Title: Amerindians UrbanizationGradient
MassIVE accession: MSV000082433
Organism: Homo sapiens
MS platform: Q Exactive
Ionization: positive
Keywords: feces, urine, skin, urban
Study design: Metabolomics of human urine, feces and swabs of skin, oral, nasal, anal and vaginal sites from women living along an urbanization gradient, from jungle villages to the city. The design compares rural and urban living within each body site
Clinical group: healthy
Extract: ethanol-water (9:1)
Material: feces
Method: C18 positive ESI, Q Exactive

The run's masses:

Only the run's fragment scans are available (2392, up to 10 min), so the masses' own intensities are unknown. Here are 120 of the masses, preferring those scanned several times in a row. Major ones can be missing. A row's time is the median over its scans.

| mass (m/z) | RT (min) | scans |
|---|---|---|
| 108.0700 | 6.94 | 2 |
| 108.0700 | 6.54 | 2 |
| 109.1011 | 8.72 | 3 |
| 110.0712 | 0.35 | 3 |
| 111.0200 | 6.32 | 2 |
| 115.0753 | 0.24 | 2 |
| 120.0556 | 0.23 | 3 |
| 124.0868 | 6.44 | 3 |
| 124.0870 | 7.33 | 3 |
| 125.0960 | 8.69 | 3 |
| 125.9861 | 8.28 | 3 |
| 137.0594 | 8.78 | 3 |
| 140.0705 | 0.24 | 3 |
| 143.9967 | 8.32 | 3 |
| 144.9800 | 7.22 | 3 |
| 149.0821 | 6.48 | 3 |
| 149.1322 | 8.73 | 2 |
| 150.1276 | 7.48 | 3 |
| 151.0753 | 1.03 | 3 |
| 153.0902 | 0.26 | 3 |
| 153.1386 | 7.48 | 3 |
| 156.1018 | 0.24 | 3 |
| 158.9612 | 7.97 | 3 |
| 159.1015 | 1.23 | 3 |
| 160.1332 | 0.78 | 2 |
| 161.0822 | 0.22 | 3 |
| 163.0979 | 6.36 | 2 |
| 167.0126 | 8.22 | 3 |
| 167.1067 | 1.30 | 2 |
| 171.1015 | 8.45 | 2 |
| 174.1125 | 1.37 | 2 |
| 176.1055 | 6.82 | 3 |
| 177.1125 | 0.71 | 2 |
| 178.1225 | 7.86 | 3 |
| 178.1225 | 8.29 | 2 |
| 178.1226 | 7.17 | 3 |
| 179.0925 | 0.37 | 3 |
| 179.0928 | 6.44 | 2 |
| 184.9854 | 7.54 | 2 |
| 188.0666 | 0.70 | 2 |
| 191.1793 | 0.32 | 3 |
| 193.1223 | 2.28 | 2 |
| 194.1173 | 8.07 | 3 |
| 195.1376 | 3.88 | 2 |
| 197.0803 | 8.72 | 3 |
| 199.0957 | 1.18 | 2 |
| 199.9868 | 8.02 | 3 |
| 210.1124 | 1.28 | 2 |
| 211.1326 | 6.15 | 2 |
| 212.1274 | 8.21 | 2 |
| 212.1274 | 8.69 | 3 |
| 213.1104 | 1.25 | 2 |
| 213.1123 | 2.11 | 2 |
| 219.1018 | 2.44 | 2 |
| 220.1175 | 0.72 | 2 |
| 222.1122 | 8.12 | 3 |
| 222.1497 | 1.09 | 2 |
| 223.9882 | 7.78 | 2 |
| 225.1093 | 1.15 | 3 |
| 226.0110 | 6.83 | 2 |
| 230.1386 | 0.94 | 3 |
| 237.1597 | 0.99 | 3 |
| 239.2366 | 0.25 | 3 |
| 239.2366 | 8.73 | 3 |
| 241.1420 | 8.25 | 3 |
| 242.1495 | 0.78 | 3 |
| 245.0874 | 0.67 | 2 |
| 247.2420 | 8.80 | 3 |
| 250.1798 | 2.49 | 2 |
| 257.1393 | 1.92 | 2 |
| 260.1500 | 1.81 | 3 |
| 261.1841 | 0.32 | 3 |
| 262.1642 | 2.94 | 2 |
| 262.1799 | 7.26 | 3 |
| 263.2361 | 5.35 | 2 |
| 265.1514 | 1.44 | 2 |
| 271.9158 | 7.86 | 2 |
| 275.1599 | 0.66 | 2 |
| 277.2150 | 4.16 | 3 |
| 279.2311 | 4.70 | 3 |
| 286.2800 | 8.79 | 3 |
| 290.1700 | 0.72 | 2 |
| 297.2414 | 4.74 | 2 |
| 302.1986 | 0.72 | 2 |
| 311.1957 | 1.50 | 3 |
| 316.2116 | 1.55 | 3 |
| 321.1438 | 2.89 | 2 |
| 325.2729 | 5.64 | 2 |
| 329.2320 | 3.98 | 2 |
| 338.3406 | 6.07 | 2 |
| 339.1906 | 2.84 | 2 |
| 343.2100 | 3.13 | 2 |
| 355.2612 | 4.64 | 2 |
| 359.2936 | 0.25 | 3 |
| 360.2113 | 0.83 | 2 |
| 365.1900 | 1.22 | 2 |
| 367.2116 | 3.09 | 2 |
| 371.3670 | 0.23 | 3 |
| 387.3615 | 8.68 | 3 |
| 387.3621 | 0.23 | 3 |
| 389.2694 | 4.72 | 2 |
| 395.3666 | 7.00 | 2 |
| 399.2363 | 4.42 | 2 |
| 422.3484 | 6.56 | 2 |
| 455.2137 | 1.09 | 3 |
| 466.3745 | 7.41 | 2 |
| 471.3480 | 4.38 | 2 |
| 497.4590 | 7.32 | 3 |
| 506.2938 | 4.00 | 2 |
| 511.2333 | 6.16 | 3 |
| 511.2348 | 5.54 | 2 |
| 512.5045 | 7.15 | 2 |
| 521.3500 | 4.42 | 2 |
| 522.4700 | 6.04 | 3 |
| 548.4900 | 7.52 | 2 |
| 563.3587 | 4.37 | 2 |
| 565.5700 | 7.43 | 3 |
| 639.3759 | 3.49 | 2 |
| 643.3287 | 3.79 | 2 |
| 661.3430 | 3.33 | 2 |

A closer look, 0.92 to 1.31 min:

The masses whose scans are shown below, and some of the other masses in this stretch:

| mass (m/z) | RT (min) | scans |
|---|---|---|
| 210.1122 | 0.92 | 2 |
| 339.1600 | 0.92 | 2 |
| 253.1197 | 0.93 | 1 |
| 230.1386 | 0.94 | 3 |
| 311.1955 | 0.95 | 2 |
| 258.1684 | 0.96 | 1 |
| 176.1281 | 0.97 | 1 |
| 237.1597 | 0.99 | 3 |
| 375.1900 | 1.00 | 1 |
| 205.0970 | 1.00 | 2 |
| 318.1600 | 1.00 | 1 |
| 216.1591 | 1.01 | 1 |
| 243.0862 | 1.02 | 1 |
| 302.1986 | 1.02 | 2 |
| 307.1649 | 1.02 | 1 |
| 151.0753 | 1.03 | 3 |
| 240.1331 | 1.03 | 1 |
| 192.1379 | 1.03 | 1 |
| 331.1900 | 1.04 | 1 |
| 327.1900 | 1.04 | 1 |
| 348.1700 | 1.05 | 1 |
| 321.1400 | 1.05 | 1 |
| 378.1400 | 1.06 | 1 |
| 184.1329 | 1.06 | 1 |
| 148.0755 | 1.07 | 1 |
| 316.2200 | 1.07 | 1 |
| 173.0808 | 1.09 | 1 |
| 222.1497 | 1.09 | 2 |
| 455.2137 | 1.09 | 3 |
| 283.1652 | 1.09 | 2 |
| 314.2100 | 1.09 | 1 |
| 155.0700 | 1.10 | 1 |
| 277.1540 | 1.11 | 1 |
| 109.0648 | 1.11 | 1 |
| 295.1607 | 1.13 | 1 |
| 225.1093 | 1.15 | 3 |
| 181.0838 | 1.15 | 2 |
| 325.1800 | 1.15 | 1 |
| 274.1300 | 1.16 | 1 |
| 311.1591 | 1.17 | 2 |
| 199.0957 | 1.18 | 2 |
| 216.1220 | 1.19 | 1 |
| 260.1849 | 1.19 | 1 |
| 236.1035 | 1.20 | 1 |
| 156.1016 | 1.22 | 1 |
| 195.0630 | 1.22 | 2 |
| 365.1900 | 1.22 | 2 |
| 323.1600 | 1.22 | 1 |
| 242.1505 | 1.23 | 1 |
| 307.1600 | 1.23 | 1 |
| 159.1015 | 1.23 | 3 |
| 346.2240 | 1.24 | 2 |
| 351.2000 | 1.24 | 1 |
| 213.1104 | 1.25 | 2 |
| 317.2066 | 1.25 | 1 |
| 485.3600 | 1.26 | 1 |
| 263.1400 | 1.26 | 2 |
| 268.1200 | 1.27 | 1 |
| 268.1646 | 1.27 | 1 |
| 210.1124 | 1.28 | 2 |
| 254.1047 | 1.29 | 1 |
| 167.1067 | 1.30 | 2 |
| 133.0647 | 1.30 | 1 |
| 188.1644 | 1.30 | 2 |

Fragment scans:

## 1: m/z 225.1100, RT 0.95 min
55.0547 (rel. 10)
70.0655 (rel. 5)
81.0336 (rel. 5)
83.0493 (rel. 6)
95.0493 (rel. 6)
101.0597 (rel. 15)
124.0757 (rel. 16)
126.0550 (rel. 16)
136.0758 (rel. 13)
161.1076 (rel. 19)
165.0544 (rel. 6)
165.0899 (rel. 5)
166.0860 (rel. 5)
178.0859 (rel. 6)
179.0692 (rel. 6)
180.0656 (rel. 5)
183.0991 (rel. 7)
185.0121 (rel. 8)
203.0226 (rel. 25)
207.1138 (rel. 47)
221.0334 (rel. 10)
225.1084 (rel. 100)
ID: Neutral losses: C2H2O to 183.0991, C2H6O to 179.0692, C2H4O2 to 165.0899. Low-mass fragments fit 70.0655 C4H8N+, 55.0547 C4H7+.

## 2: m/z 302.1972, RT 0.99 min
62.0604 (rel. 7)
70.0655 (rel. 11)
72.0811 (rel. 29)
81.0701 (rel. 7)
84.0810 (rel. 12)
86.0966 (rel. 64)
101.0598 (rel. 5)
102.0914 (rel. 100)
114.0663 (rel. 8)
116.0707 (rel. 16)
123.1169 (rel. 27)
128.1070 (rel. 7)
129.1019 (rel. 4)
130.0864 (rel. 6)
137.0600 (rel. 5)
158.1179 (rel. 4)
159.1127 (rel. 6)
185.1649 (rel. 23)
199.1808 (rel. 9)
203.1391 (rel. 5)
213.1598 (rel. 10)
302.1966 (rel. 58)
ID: [M+H]+ of C15H27NO5; best candidate, uncertain: CC1(C)CC(OC(=O)CCC(=O)O)CC(C)(C)N1CCO. This scan alone may not settle the call.
Annotated peaks:
- 302.1966 = precursor
- 158.1179 = C8H16NO2+
- 137.0600 = C8H9O2+
- 130.0864 = C6H12NO2+
- 128.1070 = C7H14NO+
- 123.1169 = C9H15+
- 116.0707 = C5H10NO2+
- 102.0914 = C5H12NO+
- 101.0598 = C5H9O2+
- 86.0966 = C5H12N+
- 84.0810 = C5H10N+
- 81.0701 = C6H9+
- 72.0811 = C4H10N+
- 70.0655 = C4H8N+
- 62.0604 = C2H8NO+
Possible structures for C15H27NO5 [M+H]+ (probability):
- CC1(C)CC(OC(=O)CCC(=O)O)CC(C)(C)N1CCO: 0.56
- something else: 0.44

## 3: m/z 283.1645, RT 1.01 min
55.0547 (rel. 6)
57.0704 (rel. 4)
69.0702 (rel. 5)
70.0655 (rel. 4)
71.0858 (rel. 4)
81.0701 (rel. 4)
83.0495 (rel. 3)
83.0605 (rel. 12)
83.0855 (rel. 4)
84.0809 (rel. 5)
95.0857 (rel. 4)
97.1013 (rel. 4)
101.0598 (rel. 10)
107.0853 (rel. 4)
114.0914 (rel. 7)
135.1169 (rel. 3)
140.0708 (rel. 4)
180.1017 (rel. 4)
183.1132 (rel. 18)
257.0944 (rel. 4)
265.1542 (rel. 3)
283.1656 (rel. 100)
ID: Tentative composition C14H23N2O4+.
Annotated peaks:
- 283.1656 = precursor
- 265.1542 = C14H21N2O3+
- 183.1132 = C9H15N2O2+
- 180.1017 = C10H14NO2+
- 140.0708 = C7H10NO2+
- 135.1169 = C10H15+
- 114.0914 = C6H12NO+
- 107.0853 = C8H11+
- 101.0598 = C5H9O2+
- 97.1013 = C7H13+
- 95.0857 = C7H11+
- 84.0809 = C5H10N+
- 83.0855 = C6H11+
- 83.0605 = C4H7N2+
- 83.0495 = C5H7O+
- 81.0701 = C6H9+
- 71.0858 = C5H11+
- 70.0655 = C4H8N+
- 69.0702 = C5H9+
- 57.0704 = C4H9+
- 55.0547 = C4H7+

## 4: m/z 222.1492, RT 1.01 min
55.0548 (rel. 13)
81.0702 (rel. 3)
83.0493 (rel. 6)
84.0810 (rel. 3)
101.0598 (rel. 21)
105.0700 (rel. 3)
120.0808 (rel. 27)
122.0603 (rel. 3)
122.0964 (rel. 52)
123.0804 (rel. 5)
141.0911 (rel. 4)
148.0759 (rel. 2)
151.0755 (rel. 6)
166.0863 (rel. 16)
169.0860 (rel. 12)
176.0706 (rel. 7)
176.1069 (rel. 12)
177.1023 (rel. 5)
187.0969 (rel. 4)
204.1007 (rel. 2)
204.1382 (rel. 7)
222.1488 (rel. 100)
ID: Ion formula C13H20NO2+; adduct and structure open. This scan alone may not settle the call.
Annotated peaks:
- 222.1488 = precursor
- 204.1382 = C13H18NO+
- 176.1069 = C11H14NO+
- 166.0863 = C9H12NO2+
- 151.0755 = C9H11O2+
- 148.0759 = C9H10NO+
- 141.0911 = C8H13O2+
- 123.0804 = C8H11O+
- 122.0964 = C8H12N+
- 122.0603 = C7H8NO+
- 120.0808 = C8H10N+
- 105.0700 = C8H9+
- 101.0598 = C5H9O2+
- 84.0810 = C5H10N+
- 83.0493 = C5H7O+
- 81.0702 = C6H9+
- 55.0548 = C4H7+

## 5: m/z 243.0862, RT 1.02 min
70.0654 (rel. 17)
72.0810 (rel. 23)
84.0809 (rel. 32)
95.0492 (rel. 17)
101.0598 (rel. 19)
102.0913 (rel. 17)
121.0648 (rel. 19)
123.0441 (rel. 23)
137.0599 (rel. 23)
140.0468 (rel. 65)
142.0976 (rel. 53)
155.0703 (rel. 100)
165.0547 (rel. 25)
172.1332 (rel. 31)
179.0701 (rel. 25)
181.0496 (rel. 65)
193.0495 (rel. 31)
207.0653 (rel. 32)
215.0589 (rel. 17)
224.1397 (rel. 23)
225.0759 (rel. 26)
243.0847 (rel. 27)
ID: Neutral losses: H2O to 225.0759, 2 H2O to 207.0653, CH2O2 + H2O to 179.0701. Low-mass fragments fit 84.0809 C5H10N+, 72.0810 C4H10N+, 70.0654 C4H8N+. Often a marker: 84.0809 (lysine or pipecolate immonium), 70.0654 (proline immonium); isomers are possible.

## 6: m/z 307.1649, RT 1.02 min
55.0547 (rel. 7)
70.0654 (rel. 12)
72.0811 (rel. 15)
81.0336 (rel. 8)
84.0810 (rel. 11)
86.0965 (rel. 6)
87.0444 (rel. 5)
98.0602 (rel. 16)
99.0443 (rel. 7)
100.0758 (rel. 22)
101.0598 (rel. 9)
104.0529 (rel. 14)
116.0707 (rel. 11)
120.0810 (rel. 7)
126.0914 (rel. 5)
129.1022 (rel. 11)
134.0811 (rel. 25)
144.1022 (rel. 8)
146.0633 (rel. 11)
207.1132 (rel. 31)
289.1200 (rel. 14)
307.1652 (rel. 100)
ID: Tentative composition C16H23N2O4+.
Annotated peaks:
- 307.1652 = precursor
- 207.1132 = C11H15N2O2+
- 144.1022 = C7H14NO2+
- 134.0811 = C5H12NO3+
- 129.1022 = C6H13N2O+
- 126.0914 = C7H12NO+
- 120.0810 = C8H10N+
- 116.0707 = C5H10NO2+
- 101.0598 = C5H9O2+
- 100.0758 = C5H10NO+
- 99.0443 = C5H7O2+
- 98.0602 = C5H8NO+
- 87.0444 = C4H7O2+
- 86.0965 = C5H12N+
- 84.0810 = C5H10N+
- 81.0336 = C5H5O+
- 72.0811 = C4H10N+
- 70.0654 = C4H8N+
- 55.0547 = C4H7+

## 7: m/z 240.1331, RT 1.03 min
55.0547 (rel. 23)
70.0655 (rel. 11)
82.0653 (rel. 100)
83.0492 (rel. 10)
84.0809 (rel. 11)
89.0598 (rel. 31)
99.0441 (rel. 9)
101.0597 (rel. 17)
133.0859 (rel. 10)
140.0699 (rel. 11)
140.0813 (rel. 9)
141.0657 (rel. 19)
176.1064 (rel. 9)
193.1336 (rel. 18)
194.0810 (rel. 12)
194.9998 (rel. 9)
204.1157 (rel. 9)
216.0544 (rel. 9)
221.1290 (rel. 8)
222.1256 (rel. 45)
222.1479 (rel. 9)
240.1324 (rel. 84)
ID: Low-mass fragments fit 89.0598 C4H9O2+, 84.0809 C5H10N+, 82.0653 C5H8N+, 70.0655 C4H8N+, 55.0547 C4H7+. Often a marker: 89.0598 (polyethylene glycol unit); isomers are possible.

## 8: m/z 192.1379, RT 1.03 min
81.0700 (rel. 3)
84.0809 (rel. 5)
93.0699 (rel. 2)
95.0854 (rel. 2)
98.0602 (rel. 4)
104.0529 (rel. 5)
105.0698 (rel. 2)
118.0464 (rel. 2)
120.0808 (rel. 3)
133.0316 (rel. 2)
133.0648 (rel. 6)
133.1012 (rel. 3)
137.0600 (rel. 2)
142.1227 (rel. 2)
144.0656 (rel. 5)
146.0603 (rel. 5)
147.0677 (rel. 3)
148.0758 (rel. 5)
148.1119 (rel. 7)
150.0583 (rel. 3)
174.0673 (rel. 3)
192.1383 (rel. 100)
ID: Ion formula C12H18NO+; adduct and structure open.
Annotated peaks:
- 192.1383 = precursor
- 148.1119 = C10H14N+
- 148.0758 = C9H10NO+
- 142.1227 = C8H16NO+
- 133.1012 = C10H13+
- 133.0648 = C9H9O+
- 120.0808 = C8H10N+
- 105.0698 = C8H9+
- 98.0602 = C5H8NO+
- 95.0854 = C7H11+
- 93.0699 = C7H9+
- 84.0809 = C5H10N+
- 81.0700 = C6H9+

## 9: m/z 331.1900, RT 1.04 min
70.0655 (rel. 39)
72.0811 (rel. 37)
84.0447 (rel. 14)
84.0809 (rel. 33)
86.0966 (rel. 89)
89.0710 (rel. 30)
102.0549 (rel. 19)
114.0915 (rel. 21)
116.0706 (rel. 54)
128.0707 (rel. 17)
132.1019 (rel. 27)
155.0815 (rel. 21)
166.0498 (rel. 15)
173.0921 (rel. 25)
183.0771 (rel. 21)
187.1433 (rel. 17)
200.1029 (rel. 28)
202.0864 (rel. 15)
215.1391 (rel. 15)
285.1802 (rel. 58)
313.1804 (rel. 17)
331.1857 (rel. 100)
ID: Neutral losses: H2O to 313.1804. Low-mass fragments fit 116.0706 C5H10NO2+, 102.0549 C4H8NO2+, 89.0710 C3H9N2O+, 86.0966 C5H12N+, 84.0809 C5H10N+, 84.0447 C4H6NO+, 72.0811 C4H10N+, 70.0655 C4H8N+. Often a marker: 86.0966 (leucine or isoleucine immonium), 84.0809 (lysine or pipecolate immonium), 84.0447 (glutamate or glutamine fragment); isomers are possible.

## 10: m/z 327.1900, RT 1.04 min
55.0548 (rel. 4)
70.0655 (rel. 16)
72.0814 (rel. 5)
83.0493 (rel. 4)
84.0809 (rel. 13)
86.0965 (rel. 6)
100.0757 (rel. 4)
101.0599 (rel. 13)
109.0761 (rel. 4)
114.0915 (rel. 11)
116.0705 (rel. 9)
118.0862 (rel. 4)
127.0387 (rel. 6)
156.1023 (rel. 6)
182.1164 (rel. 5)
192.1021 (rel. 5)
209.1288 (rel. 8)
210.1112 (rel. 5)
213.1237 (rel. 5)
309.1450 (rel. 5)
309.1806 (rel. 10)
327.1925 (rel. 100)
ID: Formula C16H26N2O5 ([M+H]+), rings plus double bonds: 5. No structure assigned.
Annotated peaks:
- 327.1925 = precursor
- 309.1806 = C16H25N2O4+
- 213.1237 = C10H17N2O3+
- 210.1112 = C11H16NO3+
- 209.1288 = C11H17N2O2+
- 192.1021 = C11H14NO2+
- 182.1164 = C10H16NO2+
- 156.1023 = C8H14NO2+
- 127.0387 = C6H7O3+
- 118.0862 = C5H12NO2+
- 116.0705 = C5H10NO2+
- 114.0915 = C6H12NO+
- 109.0761 = C6H9N2+
- 101.0599 = C5H9O2+
- 100.0757 = C5H10NO+
- 86.0965 = C5H12N+
- 84.0809 = C5H10N+
- 83.0493 = C5H7O+
- 72.0814 = C4H10N+
- 70.0655 = C4H8N+
- 55.0548 = C4H7+

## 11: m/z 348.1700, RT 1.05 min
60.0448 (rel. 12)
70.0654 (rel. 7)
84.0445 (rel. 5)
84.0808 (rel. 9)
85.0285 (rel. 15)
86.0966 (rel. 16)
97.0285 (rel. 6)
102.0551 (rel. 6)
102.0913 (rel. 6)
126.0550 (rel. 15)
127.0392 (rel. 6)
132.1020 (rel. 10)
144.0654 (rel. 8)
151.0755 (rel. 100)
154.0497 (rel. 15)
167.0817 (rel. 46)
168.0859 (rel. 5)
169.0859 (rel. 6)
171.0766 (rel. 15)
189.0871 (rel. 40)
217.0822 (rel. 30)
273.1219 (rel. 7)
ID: Low-mass fragments fit 144.0654 C6H10NO3+, 102.0551 C4H8NO2+, 86.0966 C5H12N+, 85.0285 C4H5O2+, 84.0808 C5H10N+, 84.0445 C4H6NO+, 70.0654 C4H8N+, 60.0448 C2H6NO+. Often a marker: 86.0966 (leucine or isoleucine immonium); isomers are possible.

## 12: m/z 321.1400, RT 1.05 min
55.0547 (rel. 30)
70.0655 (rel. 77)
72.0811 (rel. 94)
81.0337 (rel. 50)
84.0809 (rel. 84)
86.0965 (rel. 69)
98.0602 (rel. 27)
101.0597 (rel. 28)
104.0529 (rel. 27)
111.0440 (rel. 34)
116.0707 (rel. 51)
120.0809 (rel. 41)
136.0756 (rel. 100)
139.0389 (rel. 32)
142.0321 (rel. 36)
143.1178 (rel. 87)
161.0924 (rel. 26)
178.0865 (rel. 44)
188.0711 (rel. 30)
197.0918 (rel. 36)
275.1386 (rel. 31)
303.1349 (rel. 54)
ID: Low-mass fragments fit 120.0809 C8H10N+, 116.0707 C5H10NO2+, 86.0965 C5H12N+, 84.0809 C5H10N+, 72.0811 C4H10N+, 70.0655 C4H8N+, 55.0547 C4H7+. Often a marker: 120.0809 (phenylalanine immonium), 86.0965 (leucine or isoleucine immonium), 84.0809 (lysine or pipecolate immonium); isomers are possible.

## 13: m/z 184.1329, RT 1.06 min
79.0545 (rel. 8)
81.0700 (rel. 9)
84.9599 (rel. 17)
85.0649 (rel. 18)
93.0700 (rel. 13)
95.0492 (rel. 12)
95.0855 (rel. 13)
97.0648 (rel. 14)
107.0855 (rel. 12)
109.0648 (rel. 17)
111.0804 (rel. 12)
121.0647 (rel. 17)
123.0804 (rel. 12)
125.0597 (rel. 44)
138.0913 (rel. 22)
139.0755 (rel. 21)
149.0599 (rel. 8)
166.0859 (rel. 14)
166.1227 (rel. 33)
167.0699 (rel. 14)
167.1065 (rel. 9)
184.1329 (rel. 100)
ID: Ion formula C10H18NO2+; adduct and structure open. May be an in-source fragment.
Annotated peaks:
- 184.1329 = precursor
- 167.1065 = C10H15O2+
- 166.1227 = C10H16NO+
- 139.0755 = C8H11O2+
- 138.0913 = C8H12NO+
- 125.0597 = C7H9O2+
- 123.0804 = C8H11O+
- 121.0647 = C8H9O+
- 111.0804 = C7H11O+
- 109.0648 = C7H9O+
- 107.0855 = C8H11+
- 97.0648 = C6H9O+
- 95.0855 = C7H11+
- 95.0492 = C6H7O+
- 93.0700 = C7H9+
- 85.0649 = C5H9O+
- 81.0700 = C6H9+
- 79.0545 = C6H7+

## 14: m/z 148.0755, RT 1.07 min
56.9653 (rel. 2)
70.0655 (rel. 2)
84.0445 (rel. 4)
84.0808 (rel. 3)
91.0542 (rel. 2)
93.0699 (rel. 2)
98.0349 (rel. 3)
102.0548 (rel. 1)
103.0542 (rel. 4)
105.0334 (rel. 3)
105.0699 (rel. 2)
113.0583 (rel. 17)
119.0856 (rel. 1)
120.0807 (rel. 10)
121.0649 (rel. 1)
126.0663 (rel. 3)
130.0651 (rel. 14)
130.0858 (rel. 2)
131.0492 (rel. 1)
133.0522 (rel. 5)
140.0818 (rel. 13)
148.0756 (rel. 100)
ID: Likely formula C9H9NO ([M+H]+, ion C9H10NO+).

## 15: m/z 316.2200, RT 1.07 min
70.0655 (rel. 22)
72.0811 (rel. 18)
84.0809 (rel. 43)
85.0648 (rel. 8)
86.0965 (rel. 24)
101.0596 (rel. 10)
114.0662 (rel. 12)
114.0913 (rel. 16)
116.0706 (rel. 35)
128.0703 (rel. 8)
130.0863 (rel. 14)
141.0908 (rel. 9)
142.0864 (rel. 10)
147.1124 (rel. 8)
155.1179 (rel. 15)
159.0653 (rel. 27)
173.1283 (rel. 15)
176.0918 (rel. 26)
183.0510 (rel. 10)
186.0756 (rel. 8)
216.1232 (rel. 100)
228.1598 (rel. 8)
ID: Low-mass fragments fit 147.1124 C6H15N2O2+, 116.0706 C5H10NO2+, 86.0965 C5H12N+, 84.0809 C5H10N+, 72.0811 C4H10N+, 70.0655 C4H8N+. Often a marker: 86.0965 (leucine or isoleucine immonium), 84.0809 (lysine or pipecolate immonium), 70.0655 (proline immonium); isomers are possible.

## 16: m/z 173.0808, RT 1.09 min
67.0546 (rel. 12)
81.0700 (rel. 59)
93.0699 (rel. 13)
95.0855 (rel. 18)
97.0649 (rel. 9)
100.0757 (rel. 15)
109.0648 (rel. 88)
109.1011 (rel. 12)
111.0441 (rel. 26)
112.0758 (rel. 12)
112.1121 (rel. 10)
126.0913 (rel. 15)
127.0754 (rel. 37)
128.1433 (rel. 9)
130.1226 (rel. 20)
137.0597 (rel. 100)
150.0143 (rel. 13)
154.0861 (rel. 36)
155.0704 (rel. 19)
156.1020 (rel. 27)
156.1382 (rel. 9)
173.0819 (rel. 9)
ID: Likely formula C8H12O4 ([M+H]+, ion C8H13O4+).
Annotated peaks:
- 173.0819 = precursor
- 155.0704 = C8H11O3+
- 137.0597 = C8H9O2+
- 127.0754 = C7H11O2+
- 111.0441 = C6H7O2+
- 109.0648 = C7H9O+
- 97.0649 = C6H9O+
- 95.0855 = C7H11+
- 93.0699 = C7H9+
- 81.0700 = C6H9+
- 67.0546 = C5H7+

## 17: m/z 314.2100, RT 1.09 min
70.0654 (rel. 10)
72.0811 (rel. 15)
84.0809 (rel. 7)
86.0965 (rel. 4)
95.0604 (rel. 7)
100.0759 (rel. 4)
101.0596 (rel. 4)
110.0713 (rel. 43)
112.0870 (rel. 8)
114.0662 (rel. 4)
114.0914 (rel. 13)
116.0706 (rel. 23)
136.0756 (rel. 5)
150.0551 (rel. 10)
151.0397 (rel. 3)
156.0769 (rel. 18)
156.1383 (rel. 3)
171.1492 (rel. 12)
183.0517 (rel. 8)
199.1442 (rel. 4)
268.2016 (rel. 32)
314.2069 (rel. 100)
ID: Likely formula C15H27N3O4 ([M+H]+, ion C15H28N3O4+).
Annotated peaks:
- 314.2069 = precursor
- 268.2016 = C14H26N3O2+
- 199.1442 = C10H19N2O2+
- 183.0517 = C8H9NO4+•
- 171.1492 = C9H19N2O+
- 156.1383 = C9H18NO+
- 156.0769 = C6H10N3O2+
- 151.0397 = C8H7O3+
- 150.0551 = C8H8NO2+
- 136.0756 = C8H10NO+
- 116.0706 = C5H10NO2+
- 114.0914 = C6H12NO+
- 114.0662 = C4H8N3O+
- 112.0870 = C5H10N3+
- 110.0713 = C5H8N3+
- 101.0596 = C5H9O2+
- 100.0759 = C5H10NO+
- 95.0604 = C5H7N2+
- 86.0965 = C5H12N+
- 84.0809 = C5H10N+
- 72.0811 = C4H10N+
- 70.0654 = C4H8N+

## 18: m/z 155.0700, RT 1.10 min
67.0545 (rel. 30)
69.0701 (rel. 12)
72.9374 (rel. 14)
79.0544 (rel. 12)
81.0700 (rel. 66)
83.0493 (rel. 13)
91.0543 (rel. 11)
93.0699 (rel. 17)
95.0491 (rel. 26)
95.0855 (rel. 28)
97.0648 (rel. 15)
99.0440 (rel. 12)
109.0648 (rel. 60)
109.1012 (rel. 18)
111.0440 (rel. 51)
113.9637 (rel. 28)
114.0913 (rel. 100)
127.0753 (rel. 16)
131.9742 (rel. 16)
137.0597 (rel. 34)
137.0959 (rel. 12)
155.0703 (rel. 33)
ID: Elutes with scan 16, and the two masses fit one molecule, C8H12O4, as [M+H]+ there and [M+H-H2O]+ here. That would make the ion C8H11O3+.
Annotated peaks:
- 155.0703 = precursor
- 137.0597 = C8H9O2+
- 127.0753 = C7H11O2+
- 111.0440 = C6H7O2+
- 109.0648 = C7H9O+
- 99.0440 = C5H7O2+
- 97.0648 = C6H9O+
- 95.0491 = C6H7O+
- 93.0699 = C7H9+
- 91.0543 = C7H7+
- 83.0493 = C5H7O+
- 81.0700 = C6H9+
- 79.0544 = C6H7+
- 69.0701 = C5H9+
- 67.0545 = C5H7+

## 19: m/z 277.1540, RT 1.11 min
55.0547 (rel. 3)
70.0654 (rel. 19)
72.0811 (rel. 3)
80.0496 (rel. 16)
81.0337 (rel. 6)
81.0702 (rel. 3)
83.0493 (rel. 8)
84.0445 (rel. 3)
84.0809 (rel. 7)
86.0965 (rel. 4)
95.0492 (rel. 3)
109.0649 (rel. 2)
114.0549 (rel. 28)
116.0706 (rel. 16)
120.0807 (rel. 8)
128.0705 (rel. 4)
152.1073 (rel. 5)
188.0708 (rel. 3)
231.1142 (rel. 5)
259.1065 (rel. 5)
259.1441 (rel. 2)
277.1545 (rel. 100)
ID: Tentative composition C15H21N2O3+. This spectrum alone may not be enough to confirm it.
Annotated peaks:
- 277.1545 = precursor
- 259.1441 = C15H19N2O2+
- 231.1142 = C13H15N2O2+
- 188.0708 = C11H10NO2+
- 152.1073 = C9H14NO+
- 128.0705 = C6H10NO2+
- 120.0807 = C8H10N+
- 116.0706 = C5H10NO2+
- 114.0549 = C5H8NO2+
- 109.0649 = C7H9O+
- 95.0492 = C6H7O+
- 86.0965 = C5H12N+
- 84.0809 = C5H10N+
- 84.0445 = C4H6NO+
- 83.0493 = C5H7O+
- 81.0702 = C6H9+
- 81.0337 = C5H5O+
- 80.0496 = C5H6N+
- 72.0811 = C4H10N+
- 70.0654 = C4H8N+
- 55.0547 = C4H7+

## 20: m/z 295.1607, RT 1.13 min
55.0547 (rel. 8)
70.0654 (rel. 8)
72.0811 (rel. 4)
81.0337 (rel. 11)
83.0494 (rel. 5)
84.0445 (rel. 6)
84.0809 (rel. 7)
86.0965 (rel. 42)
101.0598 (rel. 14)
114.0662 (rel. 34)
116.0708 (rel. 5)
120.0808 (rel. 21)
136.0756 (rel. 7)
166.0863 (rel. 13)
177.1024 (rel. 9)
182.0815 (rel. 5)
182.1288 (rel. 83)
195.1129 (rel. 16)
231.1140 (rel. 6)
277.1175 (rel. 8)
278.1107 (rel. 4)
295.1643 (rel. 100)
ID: Ranked ion formulas (unconfirmed): C10H23N4O6+, score 0.59. If right, neutral C10H22N4O6, [M+H]+. Assuming C10H23N4O6+: peaks explained: 182.1288 C9H16N3O+, 182.0815 C9H12NO3+, 166.0863 C9H12NO2+, 136.0756 C8H10NO+, 120.0808 C8H10N+, 114.0662 C4H8N3O+, 101.0598 C5H9O2+, 86.0965 C5H12N+, 84.0809 C5H10N+, 84.0445 C4H6NO+, 83.0494 C5H7O+, 81.0337 C5H5O+, 72.0811 C4H10N+, 70.0654 C4H8N+, 55.0547 C4H7+.

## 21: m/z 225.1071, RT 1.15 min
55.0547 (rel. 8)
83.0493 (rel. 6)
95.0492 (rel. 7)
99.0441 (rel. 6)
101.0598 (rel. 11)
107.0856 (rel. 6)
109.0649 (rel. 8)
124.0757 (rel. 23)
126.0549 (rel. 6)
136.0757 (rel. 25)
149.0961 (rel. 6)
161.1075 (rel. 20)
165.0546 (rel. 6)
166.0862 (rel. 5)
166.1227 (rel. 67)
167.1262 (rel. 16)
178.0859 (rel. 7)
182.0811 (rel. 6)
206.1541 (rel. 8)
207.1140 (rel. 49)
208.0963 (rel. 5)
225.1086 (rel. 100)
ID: Low-mass fragments fit 107.0856 C8H11+, 55.0547 C4H7+.

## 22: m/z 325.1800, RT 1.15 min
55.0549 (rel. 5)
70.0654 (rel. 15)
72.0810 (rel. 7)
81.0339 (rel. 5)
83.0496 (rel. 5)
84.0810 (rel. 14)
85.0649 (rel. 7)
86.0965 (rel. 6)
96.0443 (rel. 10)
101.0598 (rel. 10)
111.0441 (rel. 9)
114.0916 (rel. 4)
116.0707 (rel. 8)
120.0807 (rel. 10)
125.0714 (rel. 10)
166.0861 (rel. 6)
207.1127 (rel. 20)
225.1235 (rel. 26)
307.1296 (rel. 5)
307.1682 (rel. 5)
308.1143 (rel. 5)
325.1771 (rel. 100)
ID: Ranked ion formulas (unconfirmed): C13H29N2O5S+, score 0.51. If right, neutral C13H28N2O5S, [M+H]+. Assuming C13H29N2O5S+: fragment formulas: 307.1682 C13H27N2O4S+, 225.1235 C11H17N2O3+, 207.1127 C11H15N2O2+, 166.0861 C9H12NO2+, 125.0714 C6H9N2O+, 120.0807 C8H10N+, 116.0707 C5H10NO2+, 114.0916 C6H12NO+, 111.0441 C6H7O2+, 101.0598 C5H9O2+, 96.0443 C5H6NO+, 86.0965 C5H12N+, 85.0649 C5H9O+, 84.0810 C5H10N+, 83.0496 C5H7O+, 81.0339 C5H5O+, 72.0810 C4H10N+, 70.0654 C4H8N+, 55.0549 C4H7+.

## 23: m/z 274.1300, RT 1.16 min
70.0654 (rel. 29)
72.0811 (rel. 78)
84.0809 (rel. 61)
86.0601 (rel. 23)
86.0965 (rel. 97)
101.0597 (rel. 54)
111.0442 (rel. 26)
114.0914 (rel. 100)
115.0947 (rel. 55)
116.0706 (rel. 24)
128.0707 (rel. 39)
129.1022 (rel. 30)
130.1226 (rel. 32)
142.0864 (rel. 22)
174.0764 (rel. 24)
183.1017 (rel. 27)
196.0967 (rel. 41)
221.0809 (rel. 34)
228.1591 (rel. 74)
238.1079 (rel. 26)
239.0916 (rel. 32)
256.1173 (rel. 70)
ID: Neutral losses: 2 H2O to 238.1079. Ranked ion formulas (unconfirmed): C12H20NO6+, score 0.69. If right, neutral C12H19NO6, [M+H]+. Assuming C12H20NO6+: fragments: 256.1173 C12H18NO5+, 239.0916 C12H15O5+, 238.1079 C12H16NO4+, 221.0809 C12H13O4+, 196.0967 C10H14NO3+, 183.1017 C10H15O3+, 174.0764 C7H12NO4+, 142.0864 C7H12NO2+, 130.1226 C7H16NO+, 128.0707 C6H10NO2+, 116.0706 C5H10NO2+, 114.0914 C6H12NO+, 111.0442 C6H7O2+, 101.0597 C5H9O2+, 86.0965 C5H12N+, 86.0601 C4H8NO+, 84.0809 C5H10N+, 72.0811 C4H10N+, 70.0654 C4H8N+.

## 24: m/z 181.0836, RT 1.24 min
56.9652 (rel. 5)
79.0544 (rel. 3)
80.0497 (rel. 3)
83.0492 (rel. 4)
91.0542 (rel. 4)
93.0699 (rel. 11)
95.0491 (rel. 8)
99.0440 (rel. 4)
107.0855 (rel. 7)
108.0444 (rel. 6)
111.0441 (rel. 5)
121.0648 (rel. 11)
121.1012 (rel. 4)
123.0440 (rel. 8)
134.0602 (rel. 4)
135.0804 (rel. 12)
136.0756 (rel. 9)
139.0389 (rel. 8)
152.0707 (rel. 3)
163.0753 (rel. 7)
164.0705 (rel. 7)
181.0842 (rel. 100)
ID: Tentative composition C8H14NaO3+. This spectrum alone may not be enough to confirm it.

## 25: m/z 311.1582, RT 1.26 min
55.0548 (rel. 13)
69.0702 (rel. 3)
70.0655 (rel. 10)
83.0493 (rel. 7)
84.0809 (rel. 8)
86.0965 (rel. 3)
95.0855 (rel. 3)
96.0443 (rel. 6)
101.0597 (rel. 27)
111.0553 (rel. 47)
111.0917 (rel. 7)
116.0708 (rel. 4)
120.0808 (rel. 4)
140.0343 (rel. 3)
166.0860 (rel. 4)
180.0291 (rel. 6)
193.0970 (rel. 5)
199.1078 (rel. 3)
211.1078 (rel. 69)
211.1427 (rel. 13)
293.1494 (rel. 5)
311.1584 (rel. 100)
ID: Tentative composition C15H23N2O5+. This scan alone may not settle the call.
Annotated peaks:
- 311.1584 = precursor
- 293.1494 = C15H21N2O4+
- 211.1427 = C11H19N2O2+
- 211.1078 = C10H15N2O3+
- 193.0970 = C10H13N2O2+
- 180.0291 = C8H6NO4+
- 166.0860 = C9H12NO2+
- 120.0808 = C8H10N+
- 116.0708 = C5H10NO2+
- 111.0917 = C6H11N2+
- 111.0553 = C5H7N2O+
- 101.0597 = C5H9O2+
- 96.0443 = C5H6NO+
- 95.0855 = C7H11+
- 86.0965 = C5H12N+
- 84.0809 = C5H10N+
- 83.0493 = C5H7O+
- 70.0655 = C4H8N+
- 69.0702 = C5H9+
- 55.0548 = C4H7+

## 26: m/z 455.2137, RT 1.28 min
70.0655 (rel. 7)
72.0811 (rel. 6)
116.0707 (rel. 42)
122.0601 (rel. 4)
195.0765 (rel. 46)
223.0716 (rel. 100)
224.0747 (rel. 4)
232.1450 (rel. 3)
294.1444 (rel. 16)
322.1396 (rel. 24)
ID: Tentative composition C20H31N4O8+. This spectrum alone may not be enough to confirm it.
Annotated peaks:
- 322.1396 = C15H20N3O5+
- 294.1444 = C14H20N3O4+
- 223.0716 = C10H11N2O4+
- 195.0765 = C9H11N2O3+
- 116.0707 = C5H10NO2+
- 72.0811 = C4H10N+
- 70.0655 = C4H8N+

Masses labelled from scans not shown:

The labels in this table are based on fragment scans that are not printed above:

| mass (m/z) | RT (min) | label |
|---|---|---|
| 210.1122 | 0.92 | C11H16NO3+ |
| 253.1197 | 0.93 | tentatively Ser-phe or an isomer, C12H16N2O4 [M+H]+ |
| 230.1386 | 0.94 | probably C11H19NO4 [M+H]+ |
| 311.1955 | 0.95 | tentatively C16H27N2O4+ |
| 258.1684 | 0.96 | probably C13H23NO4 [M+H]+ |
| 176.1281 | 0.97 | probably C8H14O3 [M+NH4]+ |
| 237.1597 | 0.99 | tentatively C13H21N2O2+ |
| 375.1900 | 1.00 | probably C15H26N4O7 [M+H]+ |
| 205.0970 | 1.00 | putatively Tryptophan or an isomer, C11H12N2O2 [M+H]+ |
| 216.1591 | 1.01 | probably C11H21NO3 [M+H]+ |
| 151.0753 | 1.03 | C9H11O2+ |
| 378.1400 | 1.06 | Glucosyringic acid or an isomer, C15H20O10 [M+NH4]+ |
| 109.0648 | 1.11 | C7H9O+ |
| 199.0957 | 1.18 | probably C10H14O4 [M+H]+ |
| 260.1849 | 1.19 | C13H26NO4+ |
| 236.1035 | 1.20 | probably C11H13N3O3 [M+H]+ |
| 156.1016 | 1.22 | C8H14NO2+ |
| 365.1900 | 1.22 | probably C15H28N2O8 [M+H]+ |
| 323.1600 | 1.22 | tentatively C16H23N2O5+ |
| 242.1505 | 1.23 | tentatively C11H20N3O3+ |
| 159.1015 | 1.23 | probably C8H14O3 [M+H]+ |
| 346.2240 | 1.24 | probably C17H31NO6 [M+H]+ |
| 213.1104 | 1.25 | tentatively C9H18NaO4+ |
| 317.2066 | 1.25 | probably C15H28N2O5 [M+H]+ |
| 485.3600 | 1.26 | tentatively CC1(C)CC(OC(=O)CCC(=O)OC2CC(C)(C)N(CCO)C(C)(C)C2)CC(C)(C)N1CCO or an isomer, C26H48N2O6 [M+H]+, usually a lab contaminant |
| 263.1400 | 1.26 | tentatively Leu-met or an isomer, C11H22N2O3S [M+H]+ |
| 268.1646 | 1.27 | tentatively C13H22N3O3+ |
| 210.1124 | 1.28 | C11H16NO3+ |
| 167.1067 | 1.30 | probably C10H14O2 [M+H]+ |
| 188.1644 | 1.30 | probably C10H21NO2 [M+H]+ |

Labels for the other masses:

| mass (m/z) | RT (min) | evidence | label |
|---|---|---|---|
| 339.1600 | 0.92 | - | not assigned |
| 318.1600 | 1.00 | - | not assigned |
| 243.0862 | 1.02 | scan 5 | not assigned |
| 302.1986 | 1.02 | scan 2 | tentatively CC1(C)CC(OC(=O)CCC(=O)O)CC(C)(C)N1CCO, C15H27NO5 [M+H]+, usually a lab contaminant |
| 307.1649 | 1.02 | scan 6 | tentatively C16H23N2O4+ |
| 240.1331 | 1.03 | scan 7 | not assigned |
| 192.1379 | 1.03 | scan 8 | C12H18NO+ |
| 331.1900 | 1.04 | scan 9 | not assigned |
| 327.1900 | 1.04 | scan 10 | probably C16H26N2O5 [M+H]+ |
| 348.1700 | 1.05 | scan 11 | not assigned |
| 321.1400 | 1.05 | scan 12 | not assigned |
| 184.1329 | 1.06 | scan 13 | C10H18NO2+ |
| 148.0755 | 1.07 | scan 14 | probably C9H9NO [M+H]+ |
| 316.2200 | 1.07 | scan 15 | not assigned |
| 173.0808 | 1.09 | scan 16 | probably C8H12O4 [M+H]+ |
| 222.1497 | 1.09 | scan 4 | probably C13H20NO2+ |
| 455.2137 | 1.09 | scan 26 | tentatively C20H31N4O8+ |
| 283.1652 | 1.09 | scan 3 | tentatively C14H23N2O4+ |
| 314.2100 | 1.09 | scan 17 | probably C15H27N3O4 [M+H]+ |
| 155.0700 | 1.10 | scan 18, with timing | probably [M+H-H2O]+ of the molecule that gives 173.0808 (C8H12O4) |
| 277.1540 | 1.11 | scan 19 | tentatively C15H21N2O3+ |
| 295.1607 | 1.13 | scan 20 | not assigned |
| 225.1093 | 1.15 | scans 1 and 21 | not assigned |
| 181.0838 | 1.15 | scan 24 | tentatively C8H14NaO3+ |
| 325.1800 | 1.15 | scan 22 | not assigned |
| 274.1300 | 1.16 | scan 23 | not assigned |
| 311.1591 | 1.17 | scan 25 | tentatively C15H23N2O5+ |
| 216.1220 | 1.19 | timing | probably [M+NH4]+ of the molecule that gives 199.0957 (C10H14O4) |
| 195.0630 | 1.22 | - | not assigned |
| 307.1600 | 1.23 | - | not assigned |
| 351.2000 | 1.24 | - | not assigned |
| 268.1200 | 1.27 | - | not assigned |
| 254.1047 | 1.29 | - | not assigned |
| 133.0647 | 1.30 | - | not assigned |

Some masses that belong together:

- At 1.09 min, 2 masses probably come from one molecule, C8H12O4: 173.0808 [M+H]+ and 155.0700 [M+H-H2O]+.
- At 1.18 min, 2 masses probably come from one molecule, C10H14O4: 199.0957 [M+H]+ and 216.1220 [M+NH4]+.